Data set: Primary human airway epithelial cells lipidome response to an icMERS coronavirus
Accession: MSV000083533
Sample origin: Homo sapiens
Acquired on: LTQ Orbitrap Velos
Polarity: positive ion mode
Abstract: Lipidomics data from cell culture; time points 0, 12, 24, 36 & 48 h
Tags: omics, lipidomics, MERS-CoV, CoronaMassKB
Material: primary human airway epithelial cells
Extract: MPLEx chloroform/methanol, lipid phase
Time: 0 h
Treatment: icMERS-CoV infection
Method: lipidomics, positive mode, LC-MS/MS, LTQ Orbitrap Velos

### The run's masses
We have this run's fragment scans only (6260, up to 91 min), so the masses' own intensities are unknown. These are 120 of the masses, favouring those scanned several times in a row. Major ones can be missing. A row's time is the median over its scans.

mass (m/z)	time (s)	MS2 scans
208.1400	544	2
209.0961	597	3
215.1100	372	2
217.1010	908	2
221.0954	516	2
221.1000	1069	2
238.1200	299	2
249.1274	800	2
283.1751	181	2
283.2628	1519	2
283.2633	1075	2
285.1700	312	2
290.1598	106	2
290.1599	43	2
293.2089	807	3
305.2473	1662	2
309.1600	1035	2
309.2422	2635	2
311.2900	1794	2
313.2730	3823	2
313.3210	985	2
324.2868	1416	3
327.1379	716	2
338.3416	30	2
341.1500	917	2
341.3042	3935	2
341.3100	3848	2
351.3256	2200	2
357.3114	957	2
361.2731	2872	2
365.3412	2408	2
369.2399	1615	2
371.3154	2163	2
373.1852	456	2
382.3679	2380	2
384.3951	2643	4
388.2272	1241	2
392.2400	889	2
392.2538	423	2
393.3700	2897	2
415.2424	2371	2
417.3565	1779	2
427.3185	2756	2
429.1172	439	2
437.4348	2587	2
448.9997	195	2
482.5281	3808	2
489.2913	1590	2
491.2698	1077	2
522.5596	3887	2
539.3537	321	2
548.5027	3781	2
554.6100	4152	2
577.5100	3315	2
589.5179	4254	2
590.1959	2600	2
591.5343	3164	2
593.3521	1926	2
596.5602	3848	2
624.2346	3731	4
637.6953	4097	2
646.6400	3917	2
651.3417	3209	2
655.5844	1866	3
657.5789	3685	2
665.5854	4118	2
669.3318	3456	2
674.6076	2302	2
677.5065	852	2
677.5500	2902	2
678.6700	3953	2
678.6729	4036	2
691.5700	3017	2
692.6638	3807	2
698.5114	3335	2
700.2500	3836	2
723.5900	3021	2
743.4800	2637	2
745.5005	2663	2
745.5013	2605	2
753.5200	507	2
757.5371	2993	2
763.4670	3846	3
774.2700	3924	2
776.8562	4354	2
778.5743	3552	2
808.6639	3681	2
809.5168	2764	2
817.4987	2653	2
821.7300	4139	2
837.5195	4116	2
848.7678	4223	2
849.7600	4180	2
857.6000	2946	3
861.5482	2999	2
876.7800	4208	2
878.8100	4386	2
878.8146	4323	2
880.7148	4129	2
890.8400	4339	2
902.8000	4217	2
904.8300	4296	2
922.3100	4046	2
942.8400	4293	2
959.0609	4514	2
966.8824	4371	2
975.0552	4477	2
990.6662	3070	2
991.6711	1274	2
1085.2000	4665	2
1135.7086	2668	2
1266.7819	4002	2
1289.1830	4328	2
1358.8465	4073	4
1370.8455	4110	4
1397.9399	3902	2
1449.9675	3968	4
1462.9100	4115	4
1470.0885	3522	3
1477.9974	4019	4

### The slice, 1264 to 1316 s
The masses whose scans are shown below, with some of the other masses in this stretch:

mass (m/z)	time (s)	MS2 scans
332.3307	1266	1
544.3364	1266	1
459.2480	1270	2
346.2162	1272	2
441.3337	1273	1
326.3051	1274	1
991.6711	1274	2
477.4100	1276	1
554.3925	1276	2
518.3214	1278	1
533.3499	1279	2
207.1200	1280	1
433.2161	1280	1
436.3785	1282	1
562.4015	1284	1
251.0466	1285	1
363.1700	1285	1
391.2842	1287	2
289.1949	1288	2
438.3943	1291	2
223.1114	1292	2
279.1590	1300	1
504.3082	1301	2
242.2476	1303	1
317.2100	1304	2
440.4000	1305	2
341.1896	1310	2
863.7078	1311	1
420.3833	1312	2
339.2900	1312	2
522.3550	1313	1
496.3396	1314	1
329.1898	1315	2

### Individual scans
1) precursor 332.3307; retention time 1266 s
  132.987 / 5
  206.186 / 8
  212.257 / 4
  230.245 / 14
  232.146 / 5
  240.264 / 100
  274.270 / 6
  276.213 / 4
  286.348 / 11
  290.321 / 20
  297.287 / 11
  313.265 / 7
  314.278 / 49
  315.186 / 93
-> Ion formula probably C23H42N+.

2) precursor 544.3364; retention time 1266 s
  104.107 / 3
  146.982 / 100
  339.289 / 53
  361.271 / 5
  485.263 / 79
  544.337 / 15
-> Ion C26H52NNaO7P+, likely [M+Na]+ of C26H52NO7P; structure open. Confidence 0.99. Class: Glycerophospholipids.
Peak assignments:
  544.337 C26H52NNaO7P+ precursor
  485.263 C23H43NaO7P+ loss of C3H9N
  361.271 C21H38NaO3+ loss of C5H14NO4P
  146.982 C2H5NaO4P+

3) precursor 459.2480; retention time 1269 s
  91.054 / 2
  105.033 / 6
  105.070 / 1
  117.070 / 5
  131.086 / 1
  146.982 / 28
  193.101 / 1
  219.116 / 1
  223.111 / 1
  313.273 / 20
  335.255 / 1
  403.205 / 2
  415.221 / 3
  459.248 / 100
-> Ion formula probably C21H41NaO7P+. A better scan would help confirm this. Confidence 0.58.
Peak assignments:
  459.248 C21H41NaO7P+ precursor
  313.273 C19H37O3+ loss of C2H4NaO4P
  146.982 C2H5NaO4P+
  131.086 C10H11+
  117.070 C9H9+
  105.070 C8H9+
  105.033 C7H5O+
  91.054 C7H7+
Candidates for C21H41O7P [M+Na]+, with the chance of each:
  0.14 C=COP(=O)(O)OCC(O)COC(=O)CCCCCCCCCCCCCCC
  0.05 CCCCCCCCCCCCCCCC(=O)OCC(O)COP1(=O)OCCO1 (in silico)
  0.81 other

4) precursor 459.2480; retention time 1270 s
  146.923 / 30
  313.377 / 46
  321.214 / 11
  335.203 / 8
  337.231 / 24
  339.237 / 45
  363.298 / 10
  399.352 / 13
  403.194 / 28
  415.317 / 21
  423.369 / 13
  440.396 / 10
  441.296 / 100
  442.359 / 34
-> Ion formula probably C21H41NaO7P+. A better scan would help confirm this. Some main peaks are unassigned, so the spectrum may be mixed.

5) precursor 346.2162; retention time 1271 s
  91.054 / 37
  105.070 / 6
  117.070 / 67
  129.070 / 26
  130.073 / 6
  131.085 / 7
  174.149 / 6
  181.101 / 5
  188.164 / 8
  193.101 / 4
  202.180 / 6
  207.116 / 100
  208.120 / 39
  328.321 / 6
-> Ion formula probably C24H28NO+. Confidence 0.60.
Peak assignments:
  207.116 C16H15+ loss of C8H13NO
  193.101 C15H13+ loss of C9H15NO
  181.101 C14H13+ loss of C10H15NO
  131.085 C10H11+
  129.070 C10H9+
  117.070 C9H9+
  105.070 C8H9+
  91.054 C7H7+

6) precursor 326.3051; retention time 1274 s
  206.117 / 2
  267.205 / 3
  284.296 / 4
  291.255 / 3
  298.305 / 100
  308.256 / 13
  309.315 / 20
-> Composition C20H40NO2+; not identified further. Some main peaks are unassigned, so the spectrum may be mixed.

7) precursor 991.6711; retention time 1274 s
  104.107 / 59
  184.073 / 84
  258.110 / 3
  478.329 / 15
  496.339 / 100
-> Composition C48H101N2O14P2+; not identified further. Confidence 0.99. Class: Glycerophospholipids.
Peak assignments:
  184.073 C5H15NO4P+
  104.107 C5H14NO+

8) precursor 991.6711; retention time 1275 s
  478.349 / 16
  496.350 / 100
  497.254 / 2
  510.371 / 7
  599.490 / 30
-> Composition C48H101N2O14P2+; not identified further. A better scan would help confirm this. Confidence 0.97.

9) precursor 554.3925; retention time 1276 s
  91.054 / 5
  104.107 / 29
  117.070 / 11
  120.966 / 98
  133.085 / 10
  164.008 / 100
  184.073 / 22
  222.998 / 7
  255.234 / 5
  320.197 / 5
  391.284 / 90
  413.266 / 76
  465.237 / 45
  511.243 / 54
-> Fragments with one fitting formula: 117.070 C9H9+, 104.107 C5H14NO+, 91.054 C7H7+. Commonly read as 104.107 (choline), though other structures fit. No confident formula. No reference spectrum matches.

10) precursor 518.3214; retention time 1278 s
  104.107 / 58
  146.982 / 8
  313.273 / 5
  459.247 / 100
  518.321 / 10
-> Likely the lipid LPC 16:0 (C24H50NO7P, [M+Na]+). Confidence 0.73.
Peak assignments:
  518.321 C24H50NNaO7P+ precursor
  459.247 C21H41NaO7P+ loss of C3H9N
  313.273 C19H37O3+
  146.982 C2H5NaO4P+
  104.107 C5H14NO+

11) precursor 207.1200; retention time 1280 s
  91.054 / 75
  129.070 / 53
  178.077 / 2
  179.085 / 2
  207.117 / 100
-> Candidate ion formulas, none certain: C13H19S+, score 0.78. If C13H19S+: fragments: 129.070 C10H9+, 91.054 C7H7+. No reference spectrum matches.

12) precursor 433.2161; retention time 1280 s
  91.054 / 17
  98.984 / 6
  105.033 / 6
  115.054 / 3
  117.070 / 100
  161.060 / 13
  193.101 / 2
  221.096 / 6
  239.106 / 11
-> Fragments with one fitting formula: 117.070 C9H9+, 91.054 C7H7+. Commonly read as 91.054 (benzyl or tropylium), though other structures fit. Candidate ion formulas, none certain: C19H33N2O9+, score 0.17. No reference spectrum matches.

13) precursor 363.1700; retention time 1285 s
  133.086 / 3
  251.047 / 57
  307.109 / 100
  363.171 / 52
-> Ion C20H28O4P+, likely [M+H]+ of C20H27O4P; structure open. Confidence 0.72. Class: Organic phosphoric acids and derivatives.
Peak assignments:
  363.171 C20H28O4P+ precursor
  307.109 C16H20O4P+ loss of C4H8
  251.047 C12H12O4P+ loss of C8H16
Candidates for C20H27O4P [M+H]+, with the chance of each:
  0.28 bis(4-tert-butylphenyl) hydrogen phosphate, CC(C)(C)c1ccc(OP(=O)(O)Oc2ccc(C(C)(C)C)cc2)cc1
  0.08 bis(2-tert-butylphenyl) hydrogen phosphate, CC(C)(C)c1ccccc1OP(=O)(O)Oc1ccccc1C(C)(C)C
  0.64 other

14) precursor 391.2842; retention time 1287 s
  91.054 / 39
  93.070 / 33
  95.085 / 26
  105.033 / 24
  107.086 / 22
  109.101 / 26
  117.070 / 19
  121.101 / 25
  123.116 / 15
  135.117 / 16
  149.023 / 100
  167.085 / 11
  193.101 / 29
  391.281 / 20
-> Ion C24H39O4+, likely [M+H]+ of C24H38O4; structure open. Confidence 0.84.
Peak assignments:
  391.281 C24H39O4+ precursor
  193.101 C15H13+
  167.085 C13H11+
  149.023 C8H5O3+
  135.117 C10H15+
  123.116 C9H15+
  121.101 C9H13+
  117.070 C9H9+
  109.101 C8H13+
  107.086 C8H11+
  105.033 C7H5O+
  95.085 C7H11+
  93.070 C7H9+
  91.054 C7H7+

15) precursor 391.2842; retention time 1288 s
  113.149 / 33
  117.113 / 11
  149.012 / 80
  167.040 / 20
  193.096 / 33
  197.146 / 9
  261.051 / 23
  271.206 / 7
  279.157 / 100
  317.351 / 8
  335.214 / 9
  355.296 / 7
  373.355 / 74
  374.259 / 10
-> Ion formula probably C24H39O4+. Some main peaks are unassigned, so the spectrum may be mixed.

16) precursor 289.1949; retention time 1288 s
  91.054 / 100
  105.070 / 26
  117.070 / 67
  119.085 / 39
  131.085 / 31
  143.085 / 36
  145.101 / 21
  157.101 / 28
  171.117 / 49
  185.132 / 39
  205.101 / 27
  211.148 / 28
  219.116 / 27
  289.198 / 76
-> Mass differences fit C6H6 to 211.148. Candidate ion formulas, none certain: C22H25+, score 0.80. If C22H25+: assigned product ions: 219.116 C17H15+, 211.148 C16H19+, 205.101 C16H13+, 185.132 C14H17+, 171.117 C13H15+, 157.101 C12H13+, 145.101 C11H13+, 143.085 C11H11+, 131.085 C10H11+, 119.085 C9H11+, 117.070 C9H9+, 105.070 C8H9+, 91.054 C7H7+. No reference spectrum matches.

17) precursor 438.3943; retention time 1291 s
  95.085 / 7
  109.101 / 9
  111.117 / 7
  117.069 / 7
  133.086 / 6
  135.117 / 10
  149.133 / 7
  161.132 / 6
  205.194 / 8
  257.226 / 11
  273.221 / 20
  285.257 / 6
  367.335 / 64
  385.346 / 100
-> Ion C27H52NO3+, likely [M+NH4]+ of C27H48O3; structure open. Confidence 0.78. Class: Steroids and steroid derivatives.
Peak assignments:
  385.346 C27H45O+ loss of 2 H2O + NH3
  367.335 C27H43+
  205.194 C15H25+
  161.132 C12H17+
  149.133 C11H17+
  135.117 C10H15+
  117.069 C9H9+
  111.117 C8H15+
  109.101 C8H13+
  95.085 C7H11+
Candidates for C27H48O3 [M+NH4]+, with the chance of each:
  0.07 Cholestane-3,5,6-triol, CC(C)CCCC(C)C1CCC2C3CC(O)C4(O)CC(O)CCC4(C)C3CCC12C
  0.04 5beta-Cholestane-3beta,7alpha,25-triol, CC(CCCC(C)(C)O)C1CCC2C3C(O)CC4CC(O)CCC4(C)C3CCC12C
  0.04 5beta-cholestane-3alpha,7alpha,12alpha-triol, CC(C)CCCC(C)C1CCC2C3C(O)CC4CC(O)CCC4(C)C3CC(O)C12C
  0.85 other

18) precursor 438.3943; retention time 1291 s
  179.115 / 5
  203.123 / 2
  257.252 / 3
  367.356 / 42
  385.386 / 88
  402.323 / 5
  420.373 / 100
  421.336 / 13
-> Composition C27H52NO3+; not identified further. A better scan would help confirm this. Some main peaks are unassigned, so the spectrum may be mixed.

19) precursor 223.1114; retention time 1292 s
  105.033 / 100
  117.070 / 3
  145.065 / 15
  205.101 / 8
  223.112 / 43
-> Ion C16H15O+, likely [M+H]+ of C16H14O; structure open. Confidence 0.89.
Peak assignments:
  223.112 C16H15O+ precursor
  205.101 C16H13+ loss of H2O
  145.065 C10H9O+ loss of C6H6
  105.033 C7H5O+ loss of C9H10

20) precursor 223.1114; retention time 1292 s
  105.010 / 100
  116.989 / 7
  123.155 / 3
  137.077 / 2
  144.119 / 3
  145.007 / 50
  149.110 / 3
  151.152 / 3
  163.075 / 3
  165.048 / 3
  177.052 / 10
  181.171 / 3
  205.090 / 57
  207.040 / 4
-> Composition C16H15O+; not identified further. A better scan would help confirm this. Some main peaks are unassigned, so the spectrum may be mixed.

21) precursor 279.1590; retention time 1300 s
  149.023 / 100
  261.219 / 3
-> Ion C16H23O4+, likely [M+H]+ of C16H22O4; structure open. Confidence 0.99. Class: Benzene and substituted derivatives.
Peak assignments:
  149.023 C8H5O3+ loss of C8H18O

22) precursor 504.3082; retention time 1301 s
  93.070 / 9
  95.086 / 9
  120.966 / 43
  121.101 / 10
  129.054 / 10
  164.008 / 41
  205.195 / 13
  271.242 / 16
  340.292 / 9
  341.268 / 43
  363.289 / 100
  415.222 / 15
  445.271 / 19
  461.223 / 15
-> LPE 20:3, C25H46NO7P, [M+H]+; lysophosphatidylethanolamine by its class-specific fragments. The chain is known only by its carbons and double bonds.
Peak assignments:
  445.271 C23H42O6P+ loss of C2H5NO
  415.222 C21H36O6P+ loss of C4H11NO
  363.289 C23H39O3+ loss of C2H8NO4P
  341.268 C20H37O4+ loss of C5H10NO3P
  271.242 C20H31+
  205.195 C15H25+
  129.054 C6H9O3+
  121.101 C9H13+
  95.086 C7H11+
  93.070 C7H9+

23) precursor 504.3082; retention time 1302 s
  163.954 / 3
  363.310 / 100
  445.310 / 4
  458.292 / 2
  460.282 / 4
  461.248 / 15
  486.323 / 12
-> Ion formula probably C25H47NO7P+. A better scan would help confirm this.

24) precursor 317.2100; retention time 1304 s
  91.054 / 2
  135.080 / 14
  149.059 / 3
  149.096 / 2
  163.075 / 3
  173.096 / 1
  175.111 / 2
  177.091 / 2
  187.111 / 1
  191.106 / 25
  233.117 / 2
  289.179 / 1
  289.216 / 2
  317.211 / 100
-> Composition C20H29O3+; not identified further. Confidence 0.99.
Peak assignments:
  317.211 C20H29O3+ precursor
  289.216 C19H29O2+ loss of CO
  289.179 C18H25O3+ loss of C2H4
  233.117 C14H17O3+ loss of C6H12
  191.106 C12H15O2+ loss of C8H14O
  187.111 C13H15O+ loss of C7H14O2
  177.091 C11H13O2+ loss of C9H16O
  175.111 C12H15O+ loss of C8H14O2
  173.096 C12H13O+ loss of C8H16O2
  163.075 C10H11O2+ loss of C10H18O
  149.096 C10H13O+ loss of C10H16O2
  149.059 C9H9O2+ loss of C11H20O
  135.080 C9H11O+ loss of C11H18O2
  91.054 C7H7+

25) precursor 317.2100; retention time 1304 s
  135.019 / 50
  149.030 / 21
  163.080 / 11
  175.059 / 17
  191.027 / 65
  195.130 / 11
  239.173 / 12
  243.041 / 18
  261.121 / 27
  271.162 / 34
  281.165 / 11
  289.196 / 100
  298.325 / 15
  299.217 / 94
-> Composition C20H29O3+; not identified further. A better scan would help confirm this. Some main peaks are unassigned, so the spectrum may be mixed.

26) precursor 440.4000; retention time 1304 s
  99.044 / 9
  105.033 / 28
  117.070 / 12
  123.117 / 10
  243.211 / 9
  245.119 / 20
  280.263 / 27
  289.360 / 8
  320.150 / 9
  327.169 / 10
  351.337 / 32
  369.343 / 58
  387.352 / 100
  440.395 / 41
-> Fragments with one fitting formula: 123.117 C9H15+, 117.070 C9H9+. No confident formula. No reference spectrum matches.

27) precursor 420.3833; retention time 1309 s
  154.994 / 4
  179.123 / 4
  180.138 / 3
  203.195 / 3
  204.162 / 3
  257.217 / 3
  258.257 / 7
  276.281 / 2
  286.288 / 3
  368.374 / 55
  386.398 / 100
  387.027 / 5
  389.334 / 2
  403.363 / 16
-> Ion formula probably C27H50NO2+. Some main peaks are unassigned, so the spectrum may be mixed.

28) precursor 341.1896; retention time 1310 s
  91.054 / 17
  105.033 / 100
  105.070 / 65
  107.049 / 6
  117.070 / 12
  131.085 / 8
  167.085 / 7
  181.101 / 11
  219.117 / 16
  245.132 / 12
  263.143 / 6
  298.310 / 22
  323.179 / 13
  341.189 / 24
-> Ion formula probably C25H25O+. Confidence 0.78.
Peak assignments:
  341.189 C25H25O+ precursor
  323.179 C25H23+ loss of H2O
  263.143 C19H19O+ loss of C6H6
  245.132 C19H17+ loss of C6H8O
  219.117 C17H15+ loss of C8H10O
  181.101 C14H13+ loss of C11H12O
  167.085 C13H11+ loss of C12H14O
  131.085 C10H11+
  117.070 C9H9+
  107.049 C7H7O+
  105.070 C8H9+
  105.033 C7H5O+
  91.054 C7H7+

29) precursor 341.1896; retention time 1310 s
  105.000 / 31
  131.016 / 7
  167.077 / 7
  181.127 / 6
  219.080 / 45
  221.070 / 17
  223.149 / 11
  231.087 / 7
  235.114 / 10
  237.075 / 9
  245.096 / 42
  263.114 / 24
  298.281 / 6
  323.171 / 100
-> Ion formula probably C25H25O+. A better scan would help confirm this. Some main peaks are unassigned, so the spectrum may be mixed.

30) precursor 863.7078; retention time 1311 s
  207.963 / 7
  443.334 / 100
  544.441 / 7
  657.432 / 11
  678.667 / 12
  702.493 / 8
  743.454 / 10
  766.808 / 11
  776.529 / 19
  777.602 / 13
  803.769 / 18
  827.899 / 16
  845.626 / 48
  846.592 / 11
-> Ion formula probably C54H96NaO6+. This ion alone may not settle the call.

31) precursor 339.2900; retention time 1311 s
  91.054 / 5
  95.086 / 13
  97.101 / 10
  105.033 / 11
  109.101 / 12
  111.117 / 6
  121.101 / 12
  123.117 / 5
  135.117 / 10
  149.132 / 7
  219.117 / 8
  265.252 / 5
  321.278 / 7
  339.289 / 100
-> Composition C21H39O3+; not identified further. Confidence 1.00.
Peak assignments:
  339.289 C21H39O3+ precursor
  321.278 C21H37O2+ loss of H2O
  265.252 C18H33O+ loss of C3H6O2
  149.132 C11H17+ loss of C10H22O3
  135.117 C10H15+
  123.117 C9H15+
  121.101 C9H13+
  111.117 C8H15+
  109.101 C8H13+
  105.033 C7H5O+
  97.101 C7H13+
  95.086 C7H11+
  91.054 C7H7+

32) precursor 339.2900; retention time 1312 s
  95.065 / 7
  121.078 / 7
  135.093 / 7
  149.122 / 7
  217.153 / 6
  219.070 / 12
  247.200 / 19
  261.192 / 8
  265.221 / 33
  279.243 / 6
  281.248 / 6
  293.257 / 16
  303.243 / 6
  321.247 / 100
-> Composition C21H39O3+; not identified further. A better scan would help confirm this. Some main peaks are unassigned, so the spectrum may be mixed.

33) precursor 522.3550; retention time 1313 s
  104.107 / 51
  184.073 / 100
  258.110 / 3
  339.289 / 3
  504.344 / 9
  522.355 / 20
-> Lipid: LPC 18:1 (C26H52NO7P, [M+H]+).
Peak assignments:
  522.355 C26H53NO7P+ precursor
  504.344 C26H51NO6P+ loss of H2O
  184.073 C5H15NO4P+
  104.107 C5H14NO+

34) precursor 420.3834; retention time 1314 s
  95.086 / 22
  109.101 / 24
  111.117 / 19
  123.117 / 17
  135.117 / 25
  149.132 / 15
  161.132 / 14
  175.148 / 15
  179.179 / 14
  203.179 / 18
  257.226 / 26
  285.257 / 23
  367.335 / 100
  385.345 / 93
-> Ion C27H50NO2+, likely [M+NH4]+ of C27H46O2; structure open. Confidence 0.75.
Peak assignments:
  385.345 C27H45O+ loss of H2O + NH3
  367.335 C27H43+ loss of 2 H2O + NH3
  203.179 C15H23+
  179.179 C13H23+
  175.148 C13H19+
  161.132 C12H17+
  149.132 C11H17+
  135.117 C10H15+
  123.117 C9H15+
  111.117 C8H15+
  109.101 C8H13+
  95.086 C7H11+
Candidates for C27H46O2 [M+NH4]+, with the chance of each:
  0.28 25-Hydroxycholesterol, CC(CCCC(C)(C)O)C1CCC2C3CC=C4CC(O)CCC4(C)C3CCC12C
  0.15 cholest-5-ene-3beta,24-diol, CC(C)C(O)CCC(C)C1CCC2C3CC=C4CC(O)CCC4(C)C3CCC12C
  0.03 20S-Hydroxycholesterol, CC(C)CCCC(C)(O)C1CCC2C3CC=C4CC(O)CCC4(C)C3CCC21C
  0.54 other

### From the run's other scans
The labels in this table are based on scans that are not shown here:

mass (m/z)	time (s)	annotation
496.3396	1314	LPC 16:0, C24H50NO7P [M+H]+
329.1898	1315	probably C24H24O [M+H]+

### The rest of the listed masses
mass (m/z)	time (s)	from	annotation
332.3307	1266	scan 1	tentatively C23H42N+
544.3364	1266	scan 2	probably C26H52NO7P [M+Na]+
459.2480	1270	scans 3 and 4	tentatively C21H41NaO7P+
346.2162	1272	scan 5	tentatively C24H28NO+
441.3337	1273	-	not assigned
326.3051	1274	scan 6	probably C20H40NO2+ (the spectrum may be mixed)
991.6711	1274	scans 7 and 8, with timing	probably [2M+H]+ of the molecule that gives 518.3214 (likely LPC 16:0)
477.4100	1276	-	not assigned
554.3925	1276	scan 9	not assigned
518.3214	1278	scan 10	likely LPC 16:0, C24H50NO7P [M+Na]+
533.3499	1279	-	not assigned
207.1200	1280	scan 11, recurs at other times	not assigned (perhaps background, or a peak's tail)
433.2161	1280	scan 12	not assigned
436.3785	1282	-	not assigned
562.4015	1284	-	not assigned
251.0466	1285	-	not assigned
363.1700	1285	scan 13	probably C20H27O4P [M+H]+
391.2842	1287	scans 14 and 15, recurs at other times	probably C24H38O4 [M+H]+ (perhaps background, or a peak's tail)
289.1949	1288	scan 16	not assigned
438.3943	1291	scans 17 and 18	probably C27H48O3 [M+NH4]+
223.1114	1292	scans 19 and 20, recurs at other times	probably C16H14O [M+H]+ (perhaps background, or a peak's tail)
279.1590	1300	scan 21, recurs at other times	probably C16H22O4 [M+H]+ (perhaps background, or a peak's tail)
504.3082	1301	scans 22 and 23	LPE 20:3, C25H46NO7P [M+H]+
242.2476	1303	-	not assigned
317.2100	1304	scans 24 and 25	C20H29O3+
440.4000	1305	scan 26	not assigned
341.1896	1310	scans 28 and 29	tentatively C25H25O+
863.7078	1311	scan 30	tentatively C54H96NaO6+
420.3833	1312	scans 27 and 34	probably C27H46O2 [M+NH4]+
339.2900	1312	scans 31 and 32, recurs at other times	C21H39O3+ (perhaps background, or a peak's tail)
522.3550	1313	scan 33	LPC 18:1, C26H52NO7P [M+H]+

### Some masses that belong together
- At 1278 s, 2 masses probably come from one molecule, likely LPC 16:0 (C24H50NO7P): 518.3214 [M+Na]+ and 991.6711 [2M+H]+.